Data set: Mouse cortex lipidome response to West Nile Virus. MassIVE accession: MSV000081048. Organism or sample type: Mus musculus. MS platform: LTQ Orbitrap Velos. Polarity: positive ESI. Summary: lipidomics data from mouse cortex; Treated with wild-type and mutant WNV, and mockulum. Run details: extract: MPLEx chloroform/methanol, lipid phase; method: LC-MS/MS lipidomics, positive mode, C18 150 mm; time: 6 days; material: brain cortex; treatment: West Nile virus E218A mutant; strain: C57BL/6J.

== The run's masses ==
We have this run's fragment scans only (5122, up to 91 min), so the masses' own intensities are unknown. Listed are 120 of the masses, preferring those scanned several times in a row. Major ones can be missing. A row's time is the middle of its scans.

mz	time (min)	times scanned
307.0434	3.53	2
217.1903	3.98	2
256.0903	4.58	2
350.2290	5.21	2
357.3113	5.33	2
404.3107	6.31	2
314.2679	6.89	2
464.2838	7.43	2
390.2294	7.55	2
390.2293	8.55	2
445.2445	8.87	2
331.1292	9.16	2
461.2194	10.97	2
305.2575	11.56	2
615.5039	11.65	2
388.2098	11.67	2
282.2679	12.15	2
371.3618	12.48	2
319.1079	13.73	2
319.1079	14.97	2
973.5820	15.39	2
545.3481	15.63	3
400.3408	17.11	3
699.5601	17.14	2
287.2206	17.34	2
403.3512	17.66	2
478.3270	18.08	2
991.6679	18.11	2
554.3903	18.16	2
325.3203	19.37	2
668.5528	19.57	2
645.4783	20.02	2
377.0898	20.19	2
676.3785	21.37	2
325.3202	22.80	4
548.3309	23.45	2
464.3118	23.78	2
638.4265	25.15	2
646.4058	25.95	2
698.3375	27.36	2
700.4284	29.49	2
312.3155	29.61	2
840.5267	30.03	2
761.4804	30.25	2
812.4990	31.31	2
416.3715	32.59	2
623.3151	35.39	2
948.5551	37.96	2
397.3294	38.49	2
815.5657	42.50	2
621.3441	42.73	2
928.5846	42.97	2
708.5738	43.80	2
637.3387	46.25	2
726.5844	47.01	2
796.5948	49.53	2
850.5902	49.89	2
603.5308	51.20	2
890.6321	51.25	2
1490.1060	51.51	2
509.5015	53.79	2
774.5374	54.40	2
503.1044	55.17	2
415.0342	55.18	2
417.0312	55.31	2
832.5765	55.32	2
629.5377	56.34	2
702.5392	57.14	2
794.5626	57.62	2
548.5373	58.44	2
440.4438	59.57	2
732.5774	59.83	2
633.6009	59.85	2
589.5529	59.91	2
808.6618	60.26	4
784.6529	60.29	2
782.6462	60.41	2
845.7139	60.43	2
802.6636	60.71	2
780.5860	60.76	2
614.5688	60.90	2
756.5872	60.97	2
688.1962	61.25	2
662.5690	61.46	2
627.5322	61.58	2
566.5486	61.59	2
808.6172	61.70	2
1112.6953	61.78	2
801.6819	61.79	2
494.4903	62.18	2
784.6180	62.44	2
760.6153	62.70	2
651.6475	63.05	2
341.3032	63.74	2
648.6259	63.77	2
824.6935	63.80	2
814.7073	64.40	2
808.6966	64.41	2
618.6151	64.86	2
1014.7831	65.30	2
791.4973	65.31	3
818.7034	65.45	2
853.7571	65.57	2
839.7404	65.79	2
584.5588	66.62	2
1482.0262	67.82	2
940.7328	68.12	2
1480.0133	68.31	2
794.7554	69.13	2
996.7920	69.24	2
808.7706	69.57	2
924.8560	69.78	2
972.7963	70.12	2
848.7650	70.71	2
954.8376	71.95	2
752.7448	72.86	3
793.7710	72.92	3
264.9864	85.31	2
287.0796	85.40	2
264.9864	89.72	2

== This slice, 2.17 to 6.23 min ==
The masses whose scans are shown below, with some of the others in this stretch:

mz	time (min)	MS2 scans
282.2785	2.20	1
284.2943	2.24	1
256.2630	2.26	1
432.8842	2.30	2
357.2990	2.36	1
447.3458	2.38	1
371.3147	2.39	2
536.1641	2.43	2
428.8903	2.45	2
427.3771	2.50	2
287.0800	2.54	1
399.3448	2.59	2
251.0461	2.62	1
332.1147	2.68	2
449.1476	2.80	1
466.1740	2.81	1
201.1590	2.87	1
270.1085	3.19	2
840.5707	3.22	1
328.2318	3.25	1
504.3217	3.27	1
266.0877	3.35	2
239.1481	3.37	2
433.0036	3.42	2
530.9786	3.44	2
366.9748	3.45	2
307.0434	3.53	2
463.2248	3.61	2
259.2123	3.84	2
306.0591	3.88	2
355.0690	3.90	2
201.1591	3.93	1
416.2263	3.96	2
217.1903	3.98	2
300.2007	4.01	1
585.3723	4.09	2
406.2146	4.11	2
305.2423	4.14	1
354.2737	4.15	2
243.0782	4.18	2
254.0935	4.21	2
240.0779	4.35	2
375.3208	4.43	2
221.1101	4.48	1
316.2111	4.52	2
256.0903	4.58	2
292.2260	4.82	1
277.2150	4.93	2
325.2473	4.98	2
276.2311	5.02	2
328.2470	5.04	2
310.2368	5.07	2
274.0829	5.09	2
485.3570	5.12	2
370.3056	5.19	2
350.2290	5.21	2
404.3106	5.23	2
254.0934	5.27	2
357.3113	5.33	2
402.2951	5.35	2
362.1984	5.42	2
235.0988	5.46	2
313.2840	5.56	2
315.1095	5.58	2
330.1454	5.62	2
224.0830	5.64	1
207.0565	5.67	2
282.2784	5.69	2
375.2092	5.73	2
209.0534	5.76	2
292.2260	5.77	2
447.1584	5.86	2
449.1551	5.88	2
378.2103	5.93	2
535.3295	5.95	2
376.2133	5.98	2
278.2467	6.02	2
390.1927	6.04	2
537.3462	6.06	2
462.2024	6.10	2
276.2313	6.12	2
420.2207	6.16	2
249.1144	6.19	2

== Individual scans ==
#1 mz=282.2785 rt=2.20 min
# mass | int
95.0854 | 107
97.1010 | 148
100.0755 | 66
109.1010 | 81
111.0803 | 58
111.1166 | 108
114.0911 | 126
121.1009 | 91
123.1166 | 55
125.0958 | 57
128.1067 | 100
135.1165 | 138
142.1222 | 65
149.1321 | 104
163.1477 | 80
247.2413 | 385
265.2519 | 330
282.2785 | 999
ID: A weak lead: FA 18:1 amide, C18H35NO, [M+H]+.
Fragment ions:
  282.2785 C18H36NO+ precursor
  265.2519 C18H33O+ (loss of NH3)
  247.2413 C18H31+ (loss of H2O + NH3)
  149.1321 C11H17+
  142.1222 C8H16NO+ (loss of C10H20)
  135.1165 C10H15+
  128.1067 C7H14NO+ (loss of C11H22)
  125.0958 C8H13O+ (loss of C10H23N)
  123.1166 C9H15+ (loss of C9H21NO)
  121.1009 C9H13+
  114.0911 C6H12NO+ (loss of C12H24)
  111.1166 C8H15+ (loss of C10H21NO)
  111.0803 C7H11O+ (loss of C11H25N)
  109.1010 C8H13+ (loss of C10H23NO)
  100.0755 C5H10NO+ (loss of C13H26)
  97.1010 C7H13+ (loss of C11H23NO)
  95.0854 C7H11+ (loss of C11H25NO)

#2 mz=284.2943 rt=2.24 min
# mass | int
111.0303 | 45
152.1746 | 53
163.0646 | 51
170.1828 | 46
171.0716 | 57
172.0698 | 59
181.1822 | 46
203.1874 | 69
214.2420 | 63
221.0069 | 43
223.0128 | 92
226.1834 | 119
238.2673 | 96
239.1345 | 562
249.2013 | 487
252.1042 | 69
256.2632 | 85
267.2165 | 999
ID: Ion formula probably C18H38NO+. A better scan would help confirm this.

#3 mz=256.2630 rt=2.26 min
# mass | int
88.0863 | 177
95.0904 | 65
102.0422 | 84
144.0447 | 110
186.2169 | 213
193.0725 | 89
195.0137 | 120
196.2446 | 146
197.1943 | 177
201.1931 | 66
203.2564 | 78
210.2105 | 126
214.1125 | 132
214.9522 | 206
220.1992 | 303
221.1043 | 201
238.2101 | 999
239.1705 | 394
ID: Ion formula probably C16H34NO+. A better scan would help confirm this. Much of the strong signal is not assigned to this ion.

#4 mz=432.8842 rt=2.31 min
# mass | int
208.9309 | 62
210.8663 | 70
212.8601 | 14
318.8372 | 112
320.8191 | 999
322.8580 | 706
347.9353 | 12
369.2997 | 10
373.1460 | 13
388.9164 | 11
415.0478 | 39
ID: Reads as inorganic or metal-containing ion.

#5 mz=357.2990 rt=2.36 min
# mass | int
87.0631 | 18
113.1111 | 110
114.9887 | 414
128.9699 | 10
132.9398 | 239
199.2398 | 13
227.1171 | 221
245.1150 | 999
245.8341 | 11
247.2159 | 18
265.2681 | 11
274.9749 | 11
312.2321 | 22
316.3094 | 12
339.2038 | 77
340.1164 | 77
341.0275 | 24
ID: Composition C21H41O4+; not identified further. A better scan would help confirm this. Much of the strong signal is not assigned to this ion.

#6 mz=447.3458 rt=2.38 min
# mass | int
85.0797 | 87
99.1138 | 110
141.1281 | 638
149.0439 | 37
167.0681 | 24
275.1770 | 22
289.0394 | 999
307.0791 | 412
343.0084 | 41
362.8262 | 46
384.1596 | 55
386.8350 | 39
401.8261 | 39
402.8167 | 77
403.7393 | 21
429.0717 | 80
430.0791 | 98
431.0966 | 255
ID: Ion formula probably C28H47O4+. A better scan would help confirm this. Much of the strong signal is not assigned to this ion.

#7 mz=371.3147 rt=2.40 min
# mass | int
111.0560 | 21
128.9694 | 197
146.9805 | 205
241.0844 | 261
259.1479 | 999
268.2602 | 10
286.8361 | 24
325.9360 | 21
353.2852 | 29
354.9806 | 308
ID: Ion formula probably C22H43O4+. A better scan would help confirm this. Much of the strong signal is not assigned to this ion.

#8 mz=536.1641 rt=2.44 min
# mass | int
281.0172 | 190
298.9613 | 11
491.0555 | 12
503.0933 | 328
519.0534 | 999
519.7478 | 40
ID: Reads as siloxane background ion. A better scan would help confirm this.

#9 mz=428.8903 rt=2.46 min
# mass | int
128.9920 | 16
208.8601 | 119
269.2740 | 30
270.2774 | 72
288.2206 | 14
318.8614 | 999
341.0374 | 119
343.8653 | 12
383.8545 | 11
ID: Composition C9H16Cl6O4P+; not identified further. A better scan would help confirm this.

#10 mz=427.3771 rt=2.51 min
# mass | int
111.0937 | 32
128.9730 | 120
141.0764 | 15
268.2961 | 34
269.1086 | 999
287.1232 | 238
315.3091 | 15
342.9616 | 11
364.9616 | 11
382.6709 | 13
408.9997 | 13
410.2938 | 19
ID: Composition C26H51O4+; not identified further. A better scan would help confirm this. Much of the strong signal is not assigned to this ion.

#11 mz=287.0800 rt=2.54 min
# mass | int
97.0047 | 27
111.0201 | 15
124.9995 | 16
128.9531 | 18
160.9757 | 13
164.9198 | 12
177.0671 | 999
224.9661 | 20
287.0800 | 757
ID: Ion formula probably C9H21O6P2+.
Ranked candidates for C9H20O6P2 [M+H]+:
  29% CCC1(COP(C)(=O)OC)COP(C)(=O)OC1
  71% not listed
Fragment ions:
  287.0800 C9H21O6P2+ precursor
  177.0671 C7H14O3P+ (loss of C2H7O3P)

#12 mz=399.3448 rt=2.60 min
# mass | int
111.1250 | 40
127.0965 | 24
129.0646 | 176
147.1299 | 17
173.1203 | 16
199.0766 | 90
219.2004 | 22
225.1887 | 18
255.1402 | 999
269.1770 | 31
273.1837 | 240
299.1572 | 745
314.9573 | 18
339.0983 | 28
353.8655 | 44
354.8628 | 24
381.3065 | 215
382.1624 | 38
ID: Composition C24H47O4+; not identified further. A better scan would help confirm this. Much of the strong signal is not assigned to this ion.

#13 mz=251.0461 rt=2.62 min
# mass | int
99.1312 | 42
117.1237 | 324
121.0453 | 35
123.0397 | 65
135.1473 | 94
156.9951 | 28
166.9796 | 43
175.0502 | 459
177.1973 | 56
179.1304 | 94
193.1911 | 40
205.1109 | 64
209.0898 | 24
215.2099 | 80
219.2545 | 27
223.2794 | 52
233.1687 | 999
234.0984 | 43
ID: Reads as inorganic or metal-containing ion. A better scan would help confirm this.

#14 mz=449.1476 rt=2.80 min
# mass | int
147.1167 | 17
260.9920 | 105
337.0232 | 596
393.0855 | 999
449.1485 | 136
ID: Ion formula probably C19H31O8P2+. A better scan would help confirm this.
Ranked candidates for C19H30O8P2 [M+H]+:
  32% CC(C)(C)c1ccc(OP2(=O)OCC3(COP(=O)(O)OC3)CO2)c(C(C)(C)C)c1
  68% not listed
Fragment ions:
  449.1485 C19H31O8P2+ precursor
  393.0855 C15H23O8P2+ (loss of C4H8)
  337.0232 C11H15O8P2+ (loss of C8H16)
  260.9920 C5H11O8P2+ (loss of C14H20)

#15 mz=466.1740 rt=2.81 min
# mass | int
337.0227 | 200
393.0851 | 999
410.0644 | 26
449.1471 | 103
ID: Ion formula probably C19H34NO8P2+. Another ion of the same compound would help confirm this.
Fragment ions:
  449.1471 C19H31O8P2+ (loss of NH3)
  393.0851 C15H23O8P2+ (loss of C4H11N)
  337.0227 C11H15O8P2+ (loss of C8H19N)

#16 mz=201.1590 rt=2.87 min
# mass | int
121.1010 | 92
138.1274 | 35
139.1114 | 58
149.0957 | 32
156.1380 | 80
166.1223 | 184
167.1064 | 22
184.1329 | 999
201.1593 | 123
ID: Tentatively decanediamide, NC(=O)CCCCCCCCC(N)=O or a related isomer (C10H20N2O2, [M+H]+). Class: Fatty Acyls.
Ranked candidates for C10H20N2O2 [M+H]+:
  38% decanediamide, NC(=O)CCCCCCCCC(N)=O
  3% 2-methylnonanediamide, CC(CCCCCCC(N)=O)C(N)=O
  59% not listed
Fragment ions:
  201.1593 C10H21N2O2+ precursor
  184.1329 C10H18NO2+ (loss of NH3)
  166.1223 C10H16NO+ (loss of H2O + NH3)
  156.1380 C9H18NO+ (loss of CH3NO)
  139.1114 C9H15O+ (loss of CH6N2O)
  121.1010 C9H13+

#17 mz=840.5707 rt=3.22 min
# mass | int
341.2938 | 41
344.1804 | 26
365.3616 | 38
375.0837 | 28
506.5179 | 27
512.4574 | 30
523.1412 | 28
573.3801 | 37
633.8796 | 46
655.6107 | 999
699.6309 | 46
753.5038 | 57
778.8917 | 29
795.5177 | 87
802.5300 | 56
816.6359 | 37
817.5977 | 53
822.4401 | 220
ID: Ion formula probably C46H83NO10P+.

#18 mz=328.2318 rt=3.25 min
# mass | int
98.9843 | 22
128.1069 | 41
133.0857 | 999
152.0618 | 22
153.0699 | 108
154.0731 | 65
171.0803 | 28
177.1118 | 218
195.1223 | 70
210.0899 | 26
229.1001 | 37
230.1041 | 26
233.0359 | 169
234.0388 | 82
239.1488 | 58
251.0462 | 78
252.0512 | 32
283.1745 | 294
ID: C14H34NO7+; most likely C14H30O7 as [M+NH4]+. No structure assigned. Class: Organooxygen compounds.
Ranked candidates for C14H30O7 [M+NH4]+:
  28% CCOCCOCCOCCOCCOCCOCCO
  72% not listed
Fragment ions:
  283.1745 C12H27O7+ (loss of C2H7N)
  239.1488 C10H23O6+ (loss of C4H11NO)
  195.1223 C8H19O5+ (loss of C6H15NO2)
  177.1118 C8H17O4+
  133.0857 C6H13O3+

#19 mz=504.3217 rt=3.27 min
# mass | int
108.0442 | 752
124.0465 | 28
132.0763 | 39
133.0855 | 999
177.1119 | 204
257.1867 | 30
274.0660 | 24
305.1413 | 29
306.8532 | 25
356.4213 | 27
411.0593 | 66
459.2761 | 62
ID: By mass alone: 133.0855 C6H13O3+, 108.0442 C6H6NO+. No formula scored well. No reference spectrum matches.

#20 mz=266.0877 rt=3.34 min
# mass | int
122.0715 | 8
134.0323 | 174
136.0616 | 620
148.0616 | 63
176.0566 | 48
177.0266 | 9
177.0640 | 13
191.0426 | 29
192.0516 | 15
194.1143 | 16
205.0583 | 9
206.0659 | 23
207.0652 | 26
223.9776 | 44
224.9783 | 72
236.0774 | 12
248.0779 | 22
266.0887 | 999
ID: Tentatively Adenosine dialdehyde, Nc1ncnc2c1ncn2C(C=O)OC(C=O)CO (C10H11N5O4, [M+H]+).
Ranked candidates for C10H11N5O4 [M+H]+:
  52% Adenosine dialdehyde, Nc1ncnc2c1ncn2C(C=O)OC(C=O)CO
  10% 5'-dehydroadenosine, Nc1ncnc2c1ncn2C1OC(C=O)C(O)C1O
  38% not listed
Fragment ions:
  266.0887 C10H12N5O4+ precursor
  176.0566 C7H6N5O+ (loss of C3H6O3)
  148.0616 C6H6N5+ (loss of C4H6O4)
  136.0616 C5H6N5+ (loss of C5H6O4)

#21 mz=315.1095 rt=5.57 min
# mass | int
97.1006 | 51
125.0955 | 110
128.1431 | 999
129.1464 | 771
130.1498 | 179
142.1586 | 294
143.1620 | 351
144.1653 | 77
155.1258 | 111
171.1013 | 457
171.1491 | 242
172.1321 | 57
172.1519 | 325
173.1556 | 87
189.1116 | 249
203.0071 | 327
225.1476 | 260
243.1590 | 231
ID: By mass alone: 171.1491 C9H19N2O+, 171.1013 C9H15O3+, 128.1431 C8H18N+, 97.1006 C7H13+. No formula scored well. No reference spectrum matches.

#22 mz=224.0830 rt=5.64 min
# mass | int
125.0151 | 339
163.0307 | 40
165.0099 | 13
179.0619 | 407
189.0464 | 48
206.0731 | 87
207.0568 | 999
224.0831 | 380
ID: Level 3: C12H14ClNO | [M+H]+ | Norketamine or isomer | NC1(c2ccccc2Cl)CCCCC1=O. (Benzene and substituted derivatives).
Fragment ions:
  224.0831 C12H15ClNO+ precursor
  207.0568 C12H12ClO+ (loss of NH3)
  206.0731 C12H13ClN+ (loss of H2O)
  189.0464 C12H10Cl+ (loss of H2O + NH3)
  179.0619 C11H12Cl+ (loss of CH3NO)
  165.0099 C9H6ClO+ (loss of C3H9N)
  163.0307 C10H8Cl+ (loss of C2H7NO)
  125.0151 C7H6Cl+ (loss of C5H9NO)

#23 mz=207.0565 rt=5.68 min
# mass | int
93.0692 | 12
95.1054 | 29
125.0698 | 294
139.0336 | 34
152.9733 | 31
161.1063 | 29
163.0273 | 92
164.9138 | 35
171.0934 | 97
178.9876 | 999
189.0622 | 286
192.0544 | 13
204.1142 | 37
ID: Appears at about the same time as scan 22, and together they fit one molecule, C12H14ClNO, as [M+H]+ there and [M+H-NH3]+ here. The ion is then C12H12ClO+.

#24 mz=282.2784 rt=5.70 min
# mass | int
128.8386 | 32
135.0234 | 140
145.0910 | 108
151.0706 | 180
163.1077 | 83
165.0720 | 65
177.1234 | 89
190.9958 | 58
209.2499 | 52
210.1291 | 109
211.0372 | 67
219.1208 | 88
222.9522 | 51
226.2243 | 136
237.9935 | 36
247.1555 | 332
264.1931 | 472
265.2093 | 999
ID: Composition C18H36NO+; not identified further. A better scan would help confirm this. Much of the strong signal is not assigned to this ion.

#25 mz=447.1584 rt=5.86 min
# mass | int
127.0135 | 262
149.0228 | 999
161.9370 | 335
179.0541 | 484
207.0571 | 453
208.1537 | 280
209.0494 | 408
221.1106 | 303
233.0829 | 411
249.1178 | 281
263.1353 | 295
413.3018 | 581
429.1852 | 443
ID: Ion formula probably C24H29Cl2N2O2+. Another ion of the same compound would help confirm this.

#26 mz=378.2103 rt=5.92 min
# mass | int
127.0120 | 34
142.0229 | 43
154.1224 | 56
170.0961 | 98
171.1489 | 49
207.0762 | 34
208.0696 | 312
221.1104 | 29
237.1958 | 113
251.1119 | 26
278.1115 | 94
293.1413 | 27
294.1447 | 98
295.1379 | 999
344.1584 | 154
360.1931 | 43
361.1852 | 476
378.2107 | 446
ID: Precursor loses NH3 to 361.1852. By mass alone: 170.0961 C12H12N+, 154.1224 C9H16NO+. No formula scored well. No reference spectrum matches.

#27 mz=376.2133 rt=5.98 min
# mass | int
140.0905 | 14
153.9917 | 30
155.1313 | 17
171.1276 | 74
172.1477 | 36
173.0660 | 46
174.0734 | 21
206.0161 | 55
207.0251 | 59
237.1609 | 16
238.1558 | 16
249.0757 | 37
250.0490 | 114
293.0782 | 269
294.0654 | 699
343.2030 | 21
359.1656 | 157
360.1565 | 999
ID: Ion formula probably C21H31ClN3O+. A better scan would help confirm this. Much of the strong signal is not assigned to this ion.

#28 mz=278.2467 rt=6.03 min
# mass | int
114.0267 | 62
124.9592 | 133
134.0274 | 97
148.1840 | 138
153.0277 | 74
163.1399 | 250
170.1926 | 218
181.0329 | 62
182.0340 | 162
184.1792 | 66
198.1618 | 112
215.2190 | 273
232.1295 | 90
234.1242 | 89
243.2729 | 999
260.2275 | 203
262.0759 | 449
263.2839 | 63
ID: Composition C18H32NO+; not identified further. A better scan would help confirm this. Much of the strong signal is not assigned to this ion.

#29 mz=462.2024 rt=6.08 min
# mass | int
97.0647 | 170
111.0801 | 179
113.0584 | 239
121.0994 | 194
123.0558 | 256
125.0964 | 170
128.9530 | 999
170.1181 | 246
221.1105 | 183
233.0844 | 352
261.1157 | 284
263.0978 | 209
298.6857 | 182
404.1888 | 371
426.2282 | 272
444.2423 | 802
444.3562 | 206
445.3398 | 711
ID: Precursor loses HCl to 426.2282. By mass alone: 125.0964 C8H13O+, 111.0801 C7H11O+, 97.0647 C6H9O+. No formula scored well. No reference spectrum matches.

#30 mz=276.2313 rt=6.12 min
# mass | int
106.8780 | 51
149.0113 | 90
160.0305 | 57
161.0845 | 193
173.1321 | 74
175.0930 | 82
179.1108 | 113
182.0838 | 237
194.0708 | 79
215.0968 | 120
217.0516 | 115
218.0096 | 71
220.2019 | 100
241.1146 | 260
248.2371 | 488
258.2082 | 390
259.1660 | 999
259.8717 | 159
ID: Composition C18H30NO+; not identified further. A better scan would help confirm this. Much of the strong signal is not assigned to this ion.

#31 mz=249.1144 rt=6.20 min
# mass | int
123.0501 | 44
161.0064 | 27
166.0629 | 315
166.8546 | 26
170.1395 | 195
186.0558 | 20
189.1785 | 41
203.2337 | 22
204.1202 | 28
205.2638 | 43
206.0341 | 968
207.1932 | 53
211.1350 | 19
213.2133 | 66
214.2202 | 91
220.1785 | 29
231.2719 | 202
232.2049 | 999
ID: Composition C14H18ClN2+; not identified further. A better scan would help confirm this. Much of the strong signal is not assigned to this ion.

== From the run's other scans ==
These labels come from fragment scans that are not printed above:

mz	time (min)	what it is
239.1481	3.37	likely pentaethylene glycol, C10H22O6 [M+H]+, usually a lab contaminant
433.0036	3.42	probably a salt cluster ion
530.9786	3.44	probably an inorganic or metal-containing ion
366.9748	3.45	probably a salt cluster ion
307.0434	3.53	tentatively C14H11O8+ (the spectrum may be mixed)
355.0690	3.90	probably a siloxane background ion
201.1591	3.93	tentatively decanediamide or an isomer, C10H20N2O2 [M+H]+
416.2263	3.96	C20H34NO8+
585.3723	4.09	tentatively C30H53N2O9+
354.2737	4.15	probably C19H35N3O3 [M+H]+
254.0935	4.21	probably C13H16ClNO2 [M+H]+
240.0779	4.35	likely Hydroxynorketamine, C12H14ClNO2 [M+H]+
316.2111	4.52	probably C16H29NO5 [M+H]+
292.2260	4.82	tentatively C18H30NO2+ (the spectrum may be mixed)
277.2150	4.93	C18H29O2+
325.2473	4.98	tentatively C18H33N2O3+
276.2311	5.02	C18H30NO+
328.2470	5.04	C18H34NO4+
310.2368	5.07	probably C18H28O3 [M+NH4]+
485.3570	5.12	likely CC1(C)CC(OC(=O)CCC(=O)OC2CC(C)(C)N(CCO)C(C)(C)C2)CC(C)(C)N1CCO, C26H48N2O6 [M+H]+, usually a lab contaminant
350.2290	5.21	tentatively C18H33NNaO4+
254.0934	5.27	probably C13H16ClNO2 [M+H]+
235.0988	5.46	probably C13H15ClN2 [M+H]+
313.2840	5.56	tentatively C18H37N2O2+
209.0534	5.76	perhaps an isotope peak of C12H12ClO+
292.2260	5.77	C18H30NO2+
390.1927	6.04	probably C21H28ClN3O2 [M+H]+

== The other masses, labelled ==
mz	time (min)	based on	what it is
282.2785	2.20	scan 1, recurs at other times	tentatively FA 18:1 amide, C18H35NO [M+H]+, usually a lab contaminant (perhaps background, or a peak's tail)
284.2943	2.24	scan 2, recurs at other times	tentatively C18H38NO+ (perhaps background, or a peak's tail)
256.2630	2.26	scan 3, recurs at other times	tentatively C16H34NO+ (the spectrum may be mixed) (perhaps background, or a peak's tail)
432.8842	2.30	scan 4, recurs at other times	probably an inorganic or metal-containing ion (perhaps background, or a peak's tail)
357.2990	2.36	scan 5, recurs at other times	probably C21H41O4+ (the spectrum may be mixed) (perhaps background, or a peak's tail)
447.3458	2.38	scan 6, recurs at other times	tentatively C28H47O4+ (the spectrum may be mixed) (perhaps background, or a peak's tail)
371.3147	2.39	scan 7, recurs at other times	tentatively C22H43O4+ (the spectrum may be mixed) (perhaps background, or a peak's tail)
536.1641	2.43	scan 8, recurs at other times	probably a siloxane background ion (perhaps background, or a peak's tail)
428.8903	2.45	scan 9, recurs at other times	probably C9H16Cl6O4P+ (perhaps background, or a peak's tail)
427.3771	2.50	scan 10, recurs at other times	probably C26H51O4+ (the spectrum may be mixed) (perhaps background, or a peak's tail)
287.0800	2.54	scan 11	tentatively C9H21O6P2+
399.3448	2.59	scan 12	probably C24H47O4+ (the spectrum may be mixed)
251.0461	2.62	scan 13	probably an inorganic or metal-containing ion
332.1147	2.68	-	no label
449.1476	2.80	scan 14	tentatively C19H31O8P2+
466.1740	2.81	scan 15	tentatively C19H34NO8P2+
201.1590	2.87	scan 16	tentatively decanediamide or an isomer, C10H20N2O2 [M+H]+
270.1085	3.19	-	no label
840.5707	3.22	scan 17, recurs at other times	tentatively C46H83NO10P+ (perhaps background, or a peak's tail)
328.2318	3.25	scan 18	probably C14H30O7 [M+NH4]+
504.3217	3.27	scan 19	no label
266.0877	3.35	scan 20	tentatively Adenosine dialdehyde, C10H11N5O4 [M+H]+
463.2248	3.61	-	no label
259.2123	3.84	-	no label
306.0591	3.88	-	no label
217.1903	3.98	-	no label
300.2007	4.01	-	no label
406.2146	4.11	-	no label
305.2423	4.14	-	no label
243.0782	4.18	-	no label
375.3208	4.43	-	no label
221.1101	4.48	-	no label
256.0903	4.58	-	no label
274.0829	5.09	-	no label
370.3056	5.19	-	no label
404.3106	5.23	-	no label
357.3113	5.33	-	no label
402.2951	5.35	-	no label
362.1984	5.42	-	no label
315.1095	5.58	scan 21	no label
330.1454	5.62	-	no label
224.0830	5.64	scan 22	tentatively Norketamine or an isomer, C12H14ClNO [M+H]+
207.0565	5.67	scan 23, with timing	probably [M+H-NH3]+ of the molecule that gives 224.0830 (tentatively Norketamine or an isomer)
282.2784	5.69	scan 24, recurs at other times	probably C18H36NO+ (the spectrum may be mixed) (perhaps background, or a peak's tail)
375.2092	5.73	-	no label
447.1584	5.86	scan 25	tentatively C24H29Cl2N2O2+
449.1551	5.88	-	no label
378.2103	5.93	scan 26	no label
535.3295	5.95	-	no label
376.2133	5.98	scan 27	tentatively C21H31ClN3O+ (the spectrum may be mixed)
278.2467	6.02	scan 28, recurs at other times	probably C18H32NO+ (the spectrum may be mixed) (perhaps background, or a peak's tail)
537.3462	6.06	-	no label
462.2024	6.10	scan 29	no label
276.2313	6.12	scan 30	probably C18H30NO+ (the spectrum may be mixed)
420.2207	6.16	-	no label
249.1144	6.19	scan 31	probably C14H18ClN2+ (the spectrum may be mixed)

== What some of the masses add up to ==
- At 5.64 min, 2 masses probably come from one molecule, tentatively Norketamine or an isomer (C12H14ClNO): 224.0830 [M+H]+ and 207.0565 [M+H-NH3]+.